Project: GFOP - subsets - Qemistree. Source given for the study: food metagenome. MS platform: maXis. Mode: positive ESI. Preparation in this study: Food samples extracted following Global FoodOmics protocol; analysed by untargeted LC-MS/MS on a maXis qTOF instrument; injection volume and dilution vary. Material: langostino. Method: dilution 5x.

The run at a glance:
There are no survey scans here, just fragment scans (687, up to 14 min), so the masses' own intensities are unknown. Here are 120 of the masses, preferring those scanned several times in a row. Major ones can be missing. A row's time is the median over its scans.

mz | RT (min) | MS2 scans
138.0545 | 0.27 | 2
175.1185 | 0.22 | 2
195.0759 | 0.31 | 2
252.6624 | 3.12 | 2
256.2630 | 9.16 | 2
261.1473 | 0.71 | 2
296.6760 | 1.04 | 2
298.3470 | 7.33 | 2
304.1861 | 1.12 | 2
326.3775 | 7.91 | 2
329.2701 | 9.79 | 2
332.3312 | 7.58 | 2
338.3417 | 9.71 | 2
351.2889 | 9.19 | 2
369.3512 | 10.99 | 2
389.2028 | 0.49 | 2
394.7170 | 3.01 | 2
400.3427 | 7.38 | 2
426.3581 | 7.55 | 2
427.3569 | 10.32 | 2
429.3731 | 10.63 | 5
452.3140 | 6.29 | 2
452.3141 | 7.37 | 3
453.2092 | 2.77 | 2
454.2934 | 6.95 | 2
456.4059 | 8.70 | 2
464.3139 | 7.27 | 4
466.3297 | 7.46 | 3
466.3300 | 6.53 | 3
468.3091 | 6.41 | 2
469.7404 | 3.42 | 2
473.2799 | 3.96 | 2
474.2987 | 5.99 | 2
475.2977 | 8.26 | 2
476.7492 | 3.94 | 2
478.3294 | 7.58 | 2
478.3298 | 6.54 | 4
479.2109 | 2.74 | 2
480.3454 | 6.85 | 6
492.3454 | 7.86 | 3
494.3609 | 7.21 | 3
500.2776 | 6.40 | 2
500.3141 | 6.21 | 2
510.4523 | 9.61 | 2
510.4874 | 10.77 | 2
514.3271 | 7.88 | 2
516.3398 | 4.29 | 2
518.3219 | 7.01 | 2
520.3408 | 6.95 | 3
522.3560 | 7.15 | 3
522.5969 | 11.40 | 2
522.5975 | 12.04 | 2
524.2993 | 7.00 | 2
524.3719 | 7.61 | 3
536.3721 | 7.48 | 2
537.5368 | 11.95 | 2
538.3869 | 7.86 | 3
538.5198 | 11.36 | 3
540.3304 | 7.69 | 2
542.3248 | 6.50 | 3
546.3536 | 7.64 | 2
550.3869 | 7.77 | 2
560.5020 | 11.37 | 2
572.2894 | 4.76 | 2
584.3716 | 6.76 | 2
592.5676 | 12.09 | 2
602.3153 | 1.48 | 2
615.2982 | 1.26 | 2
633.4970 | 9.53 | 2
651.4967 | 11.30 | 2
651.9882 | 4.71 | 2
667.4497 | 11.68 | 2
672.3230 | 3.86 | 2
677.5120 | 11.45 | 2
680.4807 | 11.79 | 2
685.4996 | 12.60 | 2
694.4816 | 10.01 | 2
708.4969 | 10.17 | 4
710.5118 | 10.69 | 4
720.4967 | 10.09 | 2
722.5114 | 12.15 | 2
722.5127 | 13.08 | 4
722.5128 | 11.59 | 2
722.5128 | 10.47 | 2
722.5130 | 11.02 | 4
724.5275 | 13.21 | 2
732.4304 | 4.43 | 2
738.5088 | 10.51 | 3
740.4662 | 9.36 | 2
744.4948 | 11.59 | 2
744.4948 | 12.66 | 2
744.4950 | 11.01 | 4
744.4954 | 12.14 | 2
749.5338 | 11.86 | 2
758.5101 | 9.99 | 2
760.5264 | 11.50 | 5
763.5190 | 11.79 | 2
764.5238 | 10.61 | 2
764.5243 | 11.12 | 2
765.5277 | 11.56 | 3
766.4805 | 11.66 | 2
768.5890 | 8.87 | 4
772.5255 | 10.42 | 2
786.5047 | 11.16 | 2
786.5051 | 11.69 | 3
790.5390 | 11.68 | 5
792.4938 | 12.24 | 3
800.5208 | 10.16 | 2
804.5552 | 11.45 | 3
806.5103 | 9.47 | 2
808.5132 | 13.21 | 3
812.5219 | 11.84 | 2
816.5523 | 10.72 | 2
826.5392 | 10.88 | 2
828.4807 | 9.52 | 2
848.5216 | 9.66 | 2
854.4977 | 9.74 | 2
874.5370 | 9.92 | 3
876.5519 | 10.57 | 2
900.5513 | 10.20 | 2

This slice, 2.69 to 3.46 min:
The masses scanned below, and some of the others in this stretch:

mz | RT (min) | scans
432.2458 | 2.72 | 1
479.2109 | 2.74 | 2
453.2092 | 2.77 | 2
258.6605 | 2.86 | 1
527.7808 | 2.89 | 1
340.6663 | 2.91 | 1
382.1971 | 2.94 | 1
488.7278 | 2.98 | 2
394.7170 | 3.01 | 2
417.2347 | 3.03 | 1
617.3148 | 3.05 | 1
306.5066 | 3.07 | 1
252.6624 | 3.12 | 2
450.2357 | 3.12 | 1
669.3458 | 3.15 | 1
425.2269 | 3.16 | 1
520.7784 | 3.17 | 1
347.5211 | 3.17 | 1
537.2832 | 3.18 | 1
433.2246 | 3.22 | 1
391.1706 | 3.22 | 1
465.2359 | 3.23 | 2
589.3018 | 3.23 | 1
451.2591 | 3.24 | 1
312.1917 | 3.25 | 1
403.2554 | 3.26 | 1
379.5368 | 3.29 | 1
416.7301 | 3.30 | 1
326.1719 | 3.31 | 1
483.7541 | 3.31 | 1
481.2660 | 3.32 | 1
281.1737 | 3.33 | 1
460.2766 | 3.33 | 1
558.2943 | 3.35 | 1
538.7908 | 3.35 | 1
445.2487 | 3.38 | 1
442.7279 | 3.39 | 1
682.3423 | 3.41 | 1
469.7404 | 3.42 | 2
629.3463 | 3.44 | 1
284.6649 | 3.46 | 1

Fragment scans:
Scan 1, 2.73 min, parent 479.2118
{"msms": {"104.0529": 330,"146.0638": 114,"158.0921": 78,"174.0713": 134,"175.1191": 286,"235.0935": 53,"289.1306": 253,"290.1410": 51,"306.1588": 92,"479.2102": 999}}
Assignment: C18H35N6O5S2+; most likely C18H34N6O5S2 as [M+H]+. No structure assigned. Likely class: Carboxylic acids and derivatives.
Chance of each structure for C18H34N6O5S2 [M+H]+:
  0.14 CSCCC(NC(C)=O)C(=O)NC(CCSC)C(=O)NC(CCCNC(=N)N)C(=O)O (in silico)
  0.86 something else
Peak assignments:
  104.0529 = C4H10NS+
  146.0638 = C6H12NOS+
  158.0921 = C6H12N3O2+
  175.1191 = C6H15N4O2+
  290.1410 = C13H24NO4S+
  306.1588 = C11H24N5O3S+
  479.2102 = C18H35N6O5S2+ (precursor)

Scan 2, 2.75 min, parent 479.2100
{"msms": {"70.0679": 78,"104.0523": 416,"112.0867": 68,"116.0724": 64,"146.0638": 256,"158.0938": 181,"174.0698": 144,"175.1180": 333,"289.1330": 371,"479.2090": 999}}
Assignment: C18H35N6O5S2+; most likely C18H34N6O5S2 as [M+H]+. No structure assigned. Likely class: Carboxylic acids and derivatives.
Chance of each structure for C18H34N6O5S2 [M+H]+:
  0.14 CSCCC(NC(C)=O)C(=O)NC(CCSC)C(=O)NC(CCCNC(=N)N)C(=O)O (in silico)
  0.86 something else
Peak assignments:
  104.0523 = C4H10NS+
  112.0867 = C5H10N3+
  146.0638 = C6H12NOS+
  174.0698 = C6H12N3OS+
  175.1180 = C6H15N4O2+
  289.1330 = C11H21N4O3S+
  479.2090 = C18H35N6O5S2+ (precursor)

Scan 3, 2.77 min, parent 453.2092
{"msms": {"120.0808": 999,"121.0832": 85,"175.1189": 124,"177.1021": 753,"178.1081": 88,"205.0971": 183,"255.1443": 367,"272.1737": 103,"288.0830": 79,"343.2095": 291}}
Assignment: Fragments with one fitting formula: 120.0808 C8H10N+. Possible markers: 120.0808 (phenylalanine immonium). No confident formula. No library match.

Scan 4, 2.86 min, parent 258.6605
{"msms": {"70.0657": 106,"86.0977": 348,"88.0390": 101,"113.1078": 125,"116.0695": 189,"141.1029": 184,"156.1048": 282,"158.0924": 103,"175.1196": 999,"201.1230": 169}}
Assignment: No confident formula. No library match.

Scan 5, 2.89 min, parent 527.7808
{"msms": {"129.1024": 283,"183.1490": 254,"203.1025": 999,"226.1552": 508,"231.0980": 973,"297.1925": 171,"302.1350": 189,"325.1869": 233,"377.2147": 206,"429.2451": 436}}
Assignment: Fragments with one fitting formula: 129.1024 C6H13N2O+. No confident formula. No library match.

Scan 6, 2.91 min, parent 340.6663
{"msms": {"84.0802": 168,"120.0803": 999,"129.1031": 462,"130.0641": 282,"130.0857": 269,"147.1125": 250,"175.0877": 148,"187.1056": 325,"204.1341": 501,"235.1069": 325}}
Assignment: Fragments with one fitting formula: 120.0803 C8H10N+, 84.0802 C5H10N+. Possible markers: 120.0803 (phenylalanine immonium), 84.0802 (lysine or pipecolate immonium). No confident formula. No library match.

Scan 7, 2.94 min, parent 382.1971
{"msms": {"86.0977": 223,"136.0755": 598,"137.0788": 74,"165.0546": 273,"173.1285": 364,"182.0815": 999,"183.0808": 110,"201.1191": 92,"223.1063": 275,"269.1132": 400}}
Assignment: C18H28N3O6+; most likely C18H27N3O6 as [M+H]+. No structure assigned. Likely class: Polypeptides.
Chance of each structure for C18H27N3O6 [M+H]+:
  0.14 Leu-Ser-Tyr, CC(C)CC(N)C(=O)NC(CO)C(=O)NC(Cc1ccc(O)cc1)C(=O)O
  0.08 Ile-Ser-Tyr, CCC(C)C(N)C(=O)NC(CO)C(=O)NC(Cc1ccc(O)cc1)C(=O)O
  0.78 something else
Peak assignments:
  136.0755 = C8H10NO+
  165.0546 = C9H9O3+
  173.1285 = C8H17N2O2+
  182.0815 = C9H12NO3+
  183.0808 = C13H11O+
  269.1132 = C12H17N2O5+

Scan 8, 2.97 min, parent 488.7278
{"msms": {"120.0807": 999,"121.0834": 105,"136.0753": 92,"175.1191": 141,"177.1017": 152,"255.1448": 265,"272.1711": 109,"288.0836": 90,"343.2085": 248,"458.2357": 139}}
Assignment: Fragments with one fitting formula: 120.0807 C8H10N+. Possible markers: 120.0807 (phenylalanine immonium). No confident formula. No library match.

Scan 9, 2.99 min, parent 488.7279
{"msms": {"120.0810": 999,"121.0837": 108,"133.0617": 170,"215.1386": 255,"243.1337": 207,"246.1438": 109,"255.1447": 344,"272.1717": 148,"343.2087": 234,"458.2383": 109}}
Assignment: Fragments with one fitting formula: 120.0810 C8H10N+. Possible markers: 120.0810 (phenylalanine immonium). No confident formula. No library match.

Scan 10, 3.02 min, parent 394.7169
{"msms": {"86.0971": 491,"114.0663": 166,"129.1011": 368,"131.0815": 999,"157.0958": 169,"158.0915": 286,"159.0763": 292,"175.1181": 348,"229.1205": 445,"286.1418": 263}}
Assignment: Fragments with one fitting formula: 159.0763 C6H11N2O3+, 131.0815 C5H11N2O2+, 86.0971 C5H12N+. Possible markers: 86.0971 (leucine or isoleucine immonium). No confident formula. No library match.

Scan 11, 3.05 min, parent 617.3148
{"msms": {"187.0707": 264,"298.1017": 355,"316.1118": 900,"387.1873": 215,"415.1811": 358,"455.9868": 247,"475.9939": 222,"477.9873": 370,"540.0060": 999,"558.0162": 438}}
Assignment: No confident formula. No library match.

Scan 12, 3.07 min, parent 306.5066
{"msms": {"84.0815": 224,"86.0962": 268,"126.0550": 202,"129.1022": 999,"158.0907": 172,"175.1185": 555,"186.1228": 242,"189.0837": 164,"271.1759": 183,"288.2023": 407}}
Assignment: Fragments with one fitting formula: 86.0962 C5H12N+, 84.0815 C5H10N+. Possible markers: 86.0962 (leucine or isoleucine immonium), 84.0815 (lysine or pipecolate immonium). No confident formula. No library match.

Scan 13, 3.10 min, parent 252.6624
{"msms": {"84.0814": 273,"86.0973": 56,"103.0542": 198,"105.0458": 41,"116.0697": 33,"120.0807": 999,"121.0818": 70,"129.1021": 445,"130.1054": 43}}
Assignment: No confident formula. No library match.

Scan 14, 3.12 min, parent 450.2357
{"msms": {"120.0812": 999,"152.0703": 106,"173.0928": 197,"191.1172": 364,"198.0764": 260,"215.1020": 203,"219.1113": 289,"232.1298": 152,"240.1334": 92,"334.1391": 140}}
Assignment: C21H32N5O6+; most likely C21H31N5O6 as [M+H]+. No structure assigned.
Peak assignments:
  120.0812 = C8H10N+
  152.0703 = C8H10NO2+
  173.0928 = C7H13N2O3+
  191.1172 = C11H15N2O+
  215.1020 = C9H15N2O4+
  219.1113 = C10H13N5O+•
  232.1298 = C9H18N3O4+
  240.1334 = C11H18N3O3+
  334.1391 = C16H20N3O5+

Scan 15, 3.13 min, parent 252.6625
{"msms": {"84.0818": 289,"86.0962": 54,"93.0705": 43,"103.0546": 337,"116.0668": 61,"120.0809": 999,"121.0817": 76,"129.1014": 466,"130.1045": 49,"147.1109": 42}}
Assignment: No confident formula. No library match.

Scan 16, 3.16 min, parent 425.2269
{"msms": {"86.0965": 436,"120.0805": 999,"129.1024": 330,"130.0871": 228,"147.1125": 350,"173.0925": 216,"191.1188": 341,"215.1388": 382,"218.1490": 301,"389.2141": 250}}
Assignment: Fragments with one fitting formula: 147.1125 C6H15N2O2+, 129.1024 C6H13N2O+, 120.0805 C8H10N+, 86.0965 C5H12N+. Possible markers: 120.0805 (phenylalanine immonium), 86.0965 (leucine or isoleucine immonium). No confident formula. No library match.

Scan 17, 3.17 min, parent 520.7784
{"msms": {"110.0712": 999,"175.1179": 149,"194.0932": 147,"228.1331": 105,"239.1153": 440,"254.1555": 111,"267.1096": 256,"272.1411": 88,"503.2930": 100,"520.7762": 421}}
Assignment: Fragments with one fitting formula: 110.0712 C5H8N3+. Possible markers: 110.0712 (histidine immonium). No confident formula. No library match.

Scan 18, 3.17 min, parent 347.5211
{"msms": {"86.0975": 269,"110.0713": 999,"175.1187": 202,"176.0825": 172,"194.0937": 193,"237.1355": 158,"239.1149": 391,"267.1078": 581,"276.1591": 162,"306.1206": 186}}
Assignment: Fragments with one fitting formula: 110.0713 C5H8N3+. Possible markers: 110.0713 (histidine immonium). No confident formula. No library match.

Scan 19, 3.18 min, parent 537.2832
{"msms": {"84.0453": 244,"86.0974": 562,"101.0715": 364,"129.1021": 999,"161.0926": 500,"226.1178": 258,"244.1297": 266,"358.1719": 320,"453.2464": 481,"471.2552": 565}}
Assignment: Fragments with one fitting formula: 129.1021 C6H13N2O+, 101.0715 C4H9N2O+. No confident formula. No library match.

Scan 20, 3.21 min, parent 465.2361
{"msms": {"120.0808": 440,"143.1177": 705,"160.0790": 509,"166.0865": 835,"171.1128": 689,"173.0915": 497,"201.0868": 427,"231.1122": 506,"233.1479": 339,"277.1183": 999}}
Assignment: C22H33N4O7+; most likely C22H32N4O7 as [M+H]+. No structure assigned.
Peak assignments:
  120.0808 = C8H10N+
  143.1177 = C7H15N2O+
  166.0865 = C9H12NO2+
  171.1128 = C8H15N2O2+
  173.0915 = C7H13N2O3+
  201.0868 = C8H13N2O4+
  231.1122 = C13H15N2O2+
  277.1183 = C14H17N2O4+

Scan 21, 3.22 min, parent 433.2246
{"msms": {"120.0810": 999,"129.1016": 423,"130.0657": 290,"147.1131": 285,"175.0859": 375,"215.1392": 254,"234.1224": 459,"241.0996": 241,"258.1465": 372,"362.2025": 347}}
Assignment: Fragments with one fitting formula: 147.1131 C6H15N2O2+, 130.0657 C9H8N+, 120.0810 C8H10N+. Possible markers: 130.0657 (indole methylene), 120.0810 (phenylalanine immonium). No confident formula. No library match.

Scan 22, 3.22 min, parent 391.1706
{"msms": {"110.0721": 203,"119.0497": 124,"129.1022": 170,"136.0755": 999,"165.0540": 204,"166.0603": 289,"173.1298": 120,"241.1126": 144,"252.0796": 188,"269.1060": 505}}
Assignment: Fragments with one fitting formula: 136.0755 C8H10NO+, 129.1022 C6H13N2O+. Possible markers: 136.0755 (tyrosine immonium). No confident formula. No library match.

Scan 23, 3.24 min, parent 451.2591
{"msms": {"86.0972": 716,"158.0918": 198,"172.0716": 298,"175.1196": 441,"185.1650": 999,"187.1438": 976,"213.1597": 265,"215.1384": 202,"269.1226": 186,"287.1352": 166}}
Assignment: Fragments with one fitting formula: 172.0716 C6H10N3O3+, 158.0918 C6H12N3O2+, 86.0972 C5H12N+. Possible markers: 86.0972 (leucine or isoleucine immonium). Ranked ion formulas (unconfirmed): C19H39N4O6S+ 0.10. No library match.

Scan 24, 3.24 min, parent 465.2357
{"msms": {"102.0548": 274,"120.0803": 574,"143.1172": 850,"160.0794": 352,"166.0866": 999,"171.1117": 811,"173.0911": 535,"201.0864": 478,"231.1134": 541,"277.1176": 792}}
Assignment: C22H33N4O7+; most likely C22H32N4O7 as [M+H]+. No structure assigned.
Peak assignments:
  102.0548 = C4H8NO2+
  120.0803 = C8H10N+
  143.1172 = C7H15N2O+
  166.0866 = C9H12NO2+
  173.0911 = C7H13N2O3+
  201.0864 = C8H13N2O4+
  231.1134 = C13H15N2O2+
  277.1176 = C14H17N2O4+

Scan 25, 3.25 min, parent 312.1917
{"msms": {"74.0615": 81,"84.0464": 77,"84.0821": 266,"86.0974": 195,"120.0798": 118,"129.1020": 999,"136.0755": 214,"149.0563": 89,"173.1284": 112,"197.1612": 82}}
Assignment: Best ion formula, uncertain: C15H26N3O4+.
Peak assignments:
  86.0974 = C5H12N+
  120.0798 = C8H10N+
  129.1020 = C6H13N2O+
  136.0755 = C8H10NO+
  149.0563 = C4H9N2O4+
  173.1284 = C8H17N2O2+

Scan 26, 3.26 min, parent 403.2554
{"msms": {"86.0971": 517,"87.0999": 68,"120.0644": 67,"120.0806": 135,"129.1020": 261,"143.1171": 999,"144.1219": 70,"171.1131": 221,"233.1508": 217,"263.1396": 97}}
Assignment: C18H35N4O6+; most likely C18H34N4O6 as [M+H]+. No structure assigned.
Peak assignments:
  86.0971 = C5H12N+
  120.0806 = C8H10N+
  129.1020 = C6H13N2O+
  143.1171 = C7H15N2O+
  171.1131 = C8H15N2O2+

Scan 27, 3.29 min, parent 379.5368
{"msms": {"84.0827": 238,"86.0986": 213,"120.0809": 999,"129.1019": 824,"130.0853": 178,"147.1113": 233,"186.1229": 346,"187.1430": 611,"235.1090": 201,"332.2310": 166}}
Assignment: Fragments with one fitting formula: 120.0809 C8H10N+. Possible markers: 120.0809 (phenylalanine immonium). No confident formula. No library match.

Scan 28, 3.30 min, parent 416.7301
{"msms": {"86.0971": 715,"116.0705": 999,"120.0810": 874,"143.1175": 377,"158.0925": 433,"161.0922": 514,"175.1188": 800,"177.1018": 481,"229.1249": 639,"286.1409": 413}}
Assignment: Fragments with one fitting formula: 161.0922 C6H13N2O3+, 158.0925 C6H12N3O2+, 120.0810 C8H10N+, 116.0705 C5H10NO2+, 86.0971 C5H12N+. Possible markers: 120.0810 (phenylalanine immonium), 86.0971 (leucine or isoleucine immonium). No confident formula. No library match.

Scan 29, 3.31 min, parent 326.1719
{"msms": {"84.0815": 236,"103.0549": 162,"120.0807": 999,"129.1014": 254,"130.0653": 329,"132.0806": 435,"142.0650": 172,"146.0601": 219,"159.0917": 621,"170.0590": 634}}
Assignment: Fragments with one fitting formula: 159.0917 C10H11N2+, 142.0650 C10H8N+, 132.0806 C9H10N+, 130.0653 C9H8N+, 120.0807 C8H10N+, 103.0549 C8H7+, 84.0815 C5H10N+. Possible markers: 159.0917 (tryptophan immonium), 130.0653 (indole methylene), 120.0807 (phenylalanine immonium). No confident formula. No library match.

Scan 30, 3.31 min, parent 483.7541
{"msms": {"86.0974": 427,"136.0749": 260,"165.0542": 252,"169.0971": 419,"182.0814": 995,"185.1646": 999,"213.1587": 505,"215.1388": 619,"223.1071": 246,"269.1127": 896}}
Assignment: Fragments with one fitting formula: 169.0971 C8H13N2O2+. No confident formula. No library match.

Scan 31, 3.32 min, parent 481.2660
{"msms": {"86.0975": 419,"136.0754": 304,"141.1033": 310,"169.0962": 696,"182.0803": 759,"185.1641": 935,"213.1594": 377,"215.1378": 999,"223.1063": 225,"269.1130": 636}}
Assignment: No confident formula. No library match.

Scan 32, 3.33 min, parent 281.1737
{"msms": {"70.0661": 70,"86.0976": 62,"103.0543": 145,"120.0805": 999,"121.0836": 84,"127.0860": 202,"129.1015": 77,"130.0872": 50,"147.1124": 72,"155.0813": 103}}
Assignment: Fragments with one fitting formula: 147.1124 C6H15N2O2+, 120.0805 C8H10N+, 103.0543 C8H7+. Possible markers: 120.0805 (phenylalanine immonium). No confident formula. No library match.

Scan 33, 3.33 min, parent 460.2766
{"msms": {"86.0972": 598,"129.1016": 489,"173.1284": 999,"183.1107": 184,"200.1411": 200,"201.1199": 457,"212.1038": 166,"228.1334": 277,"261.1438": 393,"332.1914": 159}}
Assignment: Fragments with one fitting formula: 173.1284 C8H17N2O2+. No confident formula. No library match.

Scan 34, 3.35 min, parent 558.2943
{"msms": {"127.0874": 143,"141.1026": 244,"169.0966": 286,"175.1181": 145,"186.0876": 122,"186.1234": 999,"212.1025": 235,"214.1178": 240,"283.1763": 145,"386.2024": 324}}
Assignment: Best ion formula, uncertain: C28H40N5O7+. The call may need more than this one scan.
Peak assignments:
  127.0874 = C6H11N2O+
  141.1026 = C7H13N2O+
  169.0966 = C8H13N2O2+
  175.1181 = C6H15N4O2+
  186.0876 = C7H12N3O3+
  186.1234 = C8H16N3O2+
  212.1025 = C9H14N3O3+
  214.1178 = C9H16N3O3+
  386.2024 = C16H28N5O6+

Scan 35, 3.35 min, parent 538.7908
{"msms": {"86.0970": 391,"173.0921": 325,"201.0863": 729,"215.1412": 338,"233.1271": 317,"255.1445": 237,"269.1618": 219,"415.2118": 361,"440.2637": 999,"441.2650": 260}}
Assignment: Fragments with one fitting formula: 173.0921 C7H13N2O3+, 86.0970 C5H12N+. Possible markers: 86.0970 (leucine or isoleucine immonium). No confident formula. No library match.

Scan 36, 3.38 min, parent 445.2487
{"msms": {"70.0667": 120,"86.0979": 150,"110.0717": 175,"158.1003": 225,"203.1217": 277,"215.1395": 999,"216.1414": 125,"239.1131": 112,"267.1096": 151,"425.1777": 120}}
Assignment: Best ion formula, uncertain: C20H37N4O5S+.
Chance of each structure:
  0.06 CSCCC(N)C(=O)NC(C(=O)N1CCCC1C(=O)NC(C(=O)O)C(C)C)C(C)C as [M+H]+ (in silico)
  0.04 CSCCC(NC(=O)C(N)C(C)C)C(=O)N1CCCC1C(=O)NC(C(=O)O)C(C)C as [M+H]+ (in silico)
  0.04 CSCCC(N)C(=O)NC(C(=O)NC(C(=O)NC(CC(C)C)C(=O)O)C(C)O)C(C)C as [M+H-H2O]+
  0.86 something else
Peak assignments:
  110.0717 = C5H8N3+
  158.1003 = C8H16NS+
  203.1217 = C9H19N2OS+
  215.1395 = C10H19N2O3+
  239.1131 = C10H15N4O3+
  267.1096 = C11H15N4O4+

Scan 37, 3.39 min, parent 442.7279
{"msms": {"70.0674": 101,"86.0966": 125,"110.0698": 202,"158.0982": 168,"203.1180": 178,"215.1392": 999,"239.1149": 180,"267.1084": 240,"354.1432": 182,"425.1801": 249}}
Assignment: Fragments with one fitting formula: 86.0966 C5H12N+. No confident formula. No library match.

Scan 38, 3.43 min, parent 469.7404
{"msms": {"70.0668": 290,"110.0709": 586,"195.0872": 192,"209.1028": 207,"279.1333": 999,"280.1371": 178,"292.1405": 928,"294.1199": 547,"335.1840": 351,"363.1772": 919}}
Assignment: Fragments with one fitting formula: 110.0709 C5H8N3+. Possible markers: 110.0709 (histidine immonium). No confident formula. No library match.

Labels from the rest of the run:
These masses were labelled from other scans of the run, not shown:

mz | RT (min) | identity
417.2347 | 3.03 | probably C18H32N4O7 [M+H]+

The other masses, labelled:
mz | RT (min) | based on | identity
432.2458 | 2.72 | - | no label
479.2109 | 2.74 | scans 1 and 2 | probably C18H34N6O5S2 [M+H]+
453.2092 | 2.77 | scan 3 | no label
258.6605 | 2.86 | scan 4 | no label
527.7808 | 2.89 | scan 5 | no label
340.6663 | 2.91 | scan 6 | no label
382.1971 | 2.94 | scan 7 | probably C18H27N3O6 [M+H]+
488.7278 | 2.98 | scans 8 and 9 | no label
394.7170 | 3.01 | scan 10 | no label
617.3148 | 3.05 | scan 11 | no label
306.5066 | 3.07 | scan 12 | no label
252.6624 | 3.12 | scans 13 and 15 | no label
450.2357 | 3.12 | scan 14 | probably C21H31N5O6 [M+H]+
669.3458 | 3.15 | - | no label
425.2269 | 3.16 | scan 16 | no label
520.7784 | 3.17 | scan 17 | no label
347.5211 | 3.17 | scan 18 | no label
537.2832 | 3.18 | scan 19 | no label
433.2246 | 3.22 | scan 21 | no label
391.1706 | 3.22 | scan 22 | no label
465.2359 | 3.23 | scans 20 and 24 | probably C22H32N4O7 [M+H]+
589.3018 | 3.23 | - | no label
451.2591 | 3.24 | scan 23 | no label
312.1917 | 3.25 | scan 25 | tentatively C15H26N3O4+
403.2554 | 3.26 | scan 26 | probably C18H34N4O6 [M+H]+
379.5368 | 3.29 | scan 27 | no label
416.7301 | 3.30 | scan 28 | no label
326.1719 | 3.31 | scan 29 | no label
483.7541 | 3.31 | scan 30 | no label
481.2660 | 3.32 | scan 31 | no label
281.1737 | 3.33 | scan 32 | no label
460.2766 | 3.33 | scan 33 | no label
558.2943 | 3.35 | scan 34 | tentatively C28H40N5O7+
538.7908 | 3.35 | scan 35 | no label
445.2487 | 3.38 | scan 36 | tentatively C20H37N4O5S+
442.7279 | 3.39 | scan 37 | no label
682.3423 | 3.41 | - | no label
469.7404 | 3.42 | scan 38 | no label
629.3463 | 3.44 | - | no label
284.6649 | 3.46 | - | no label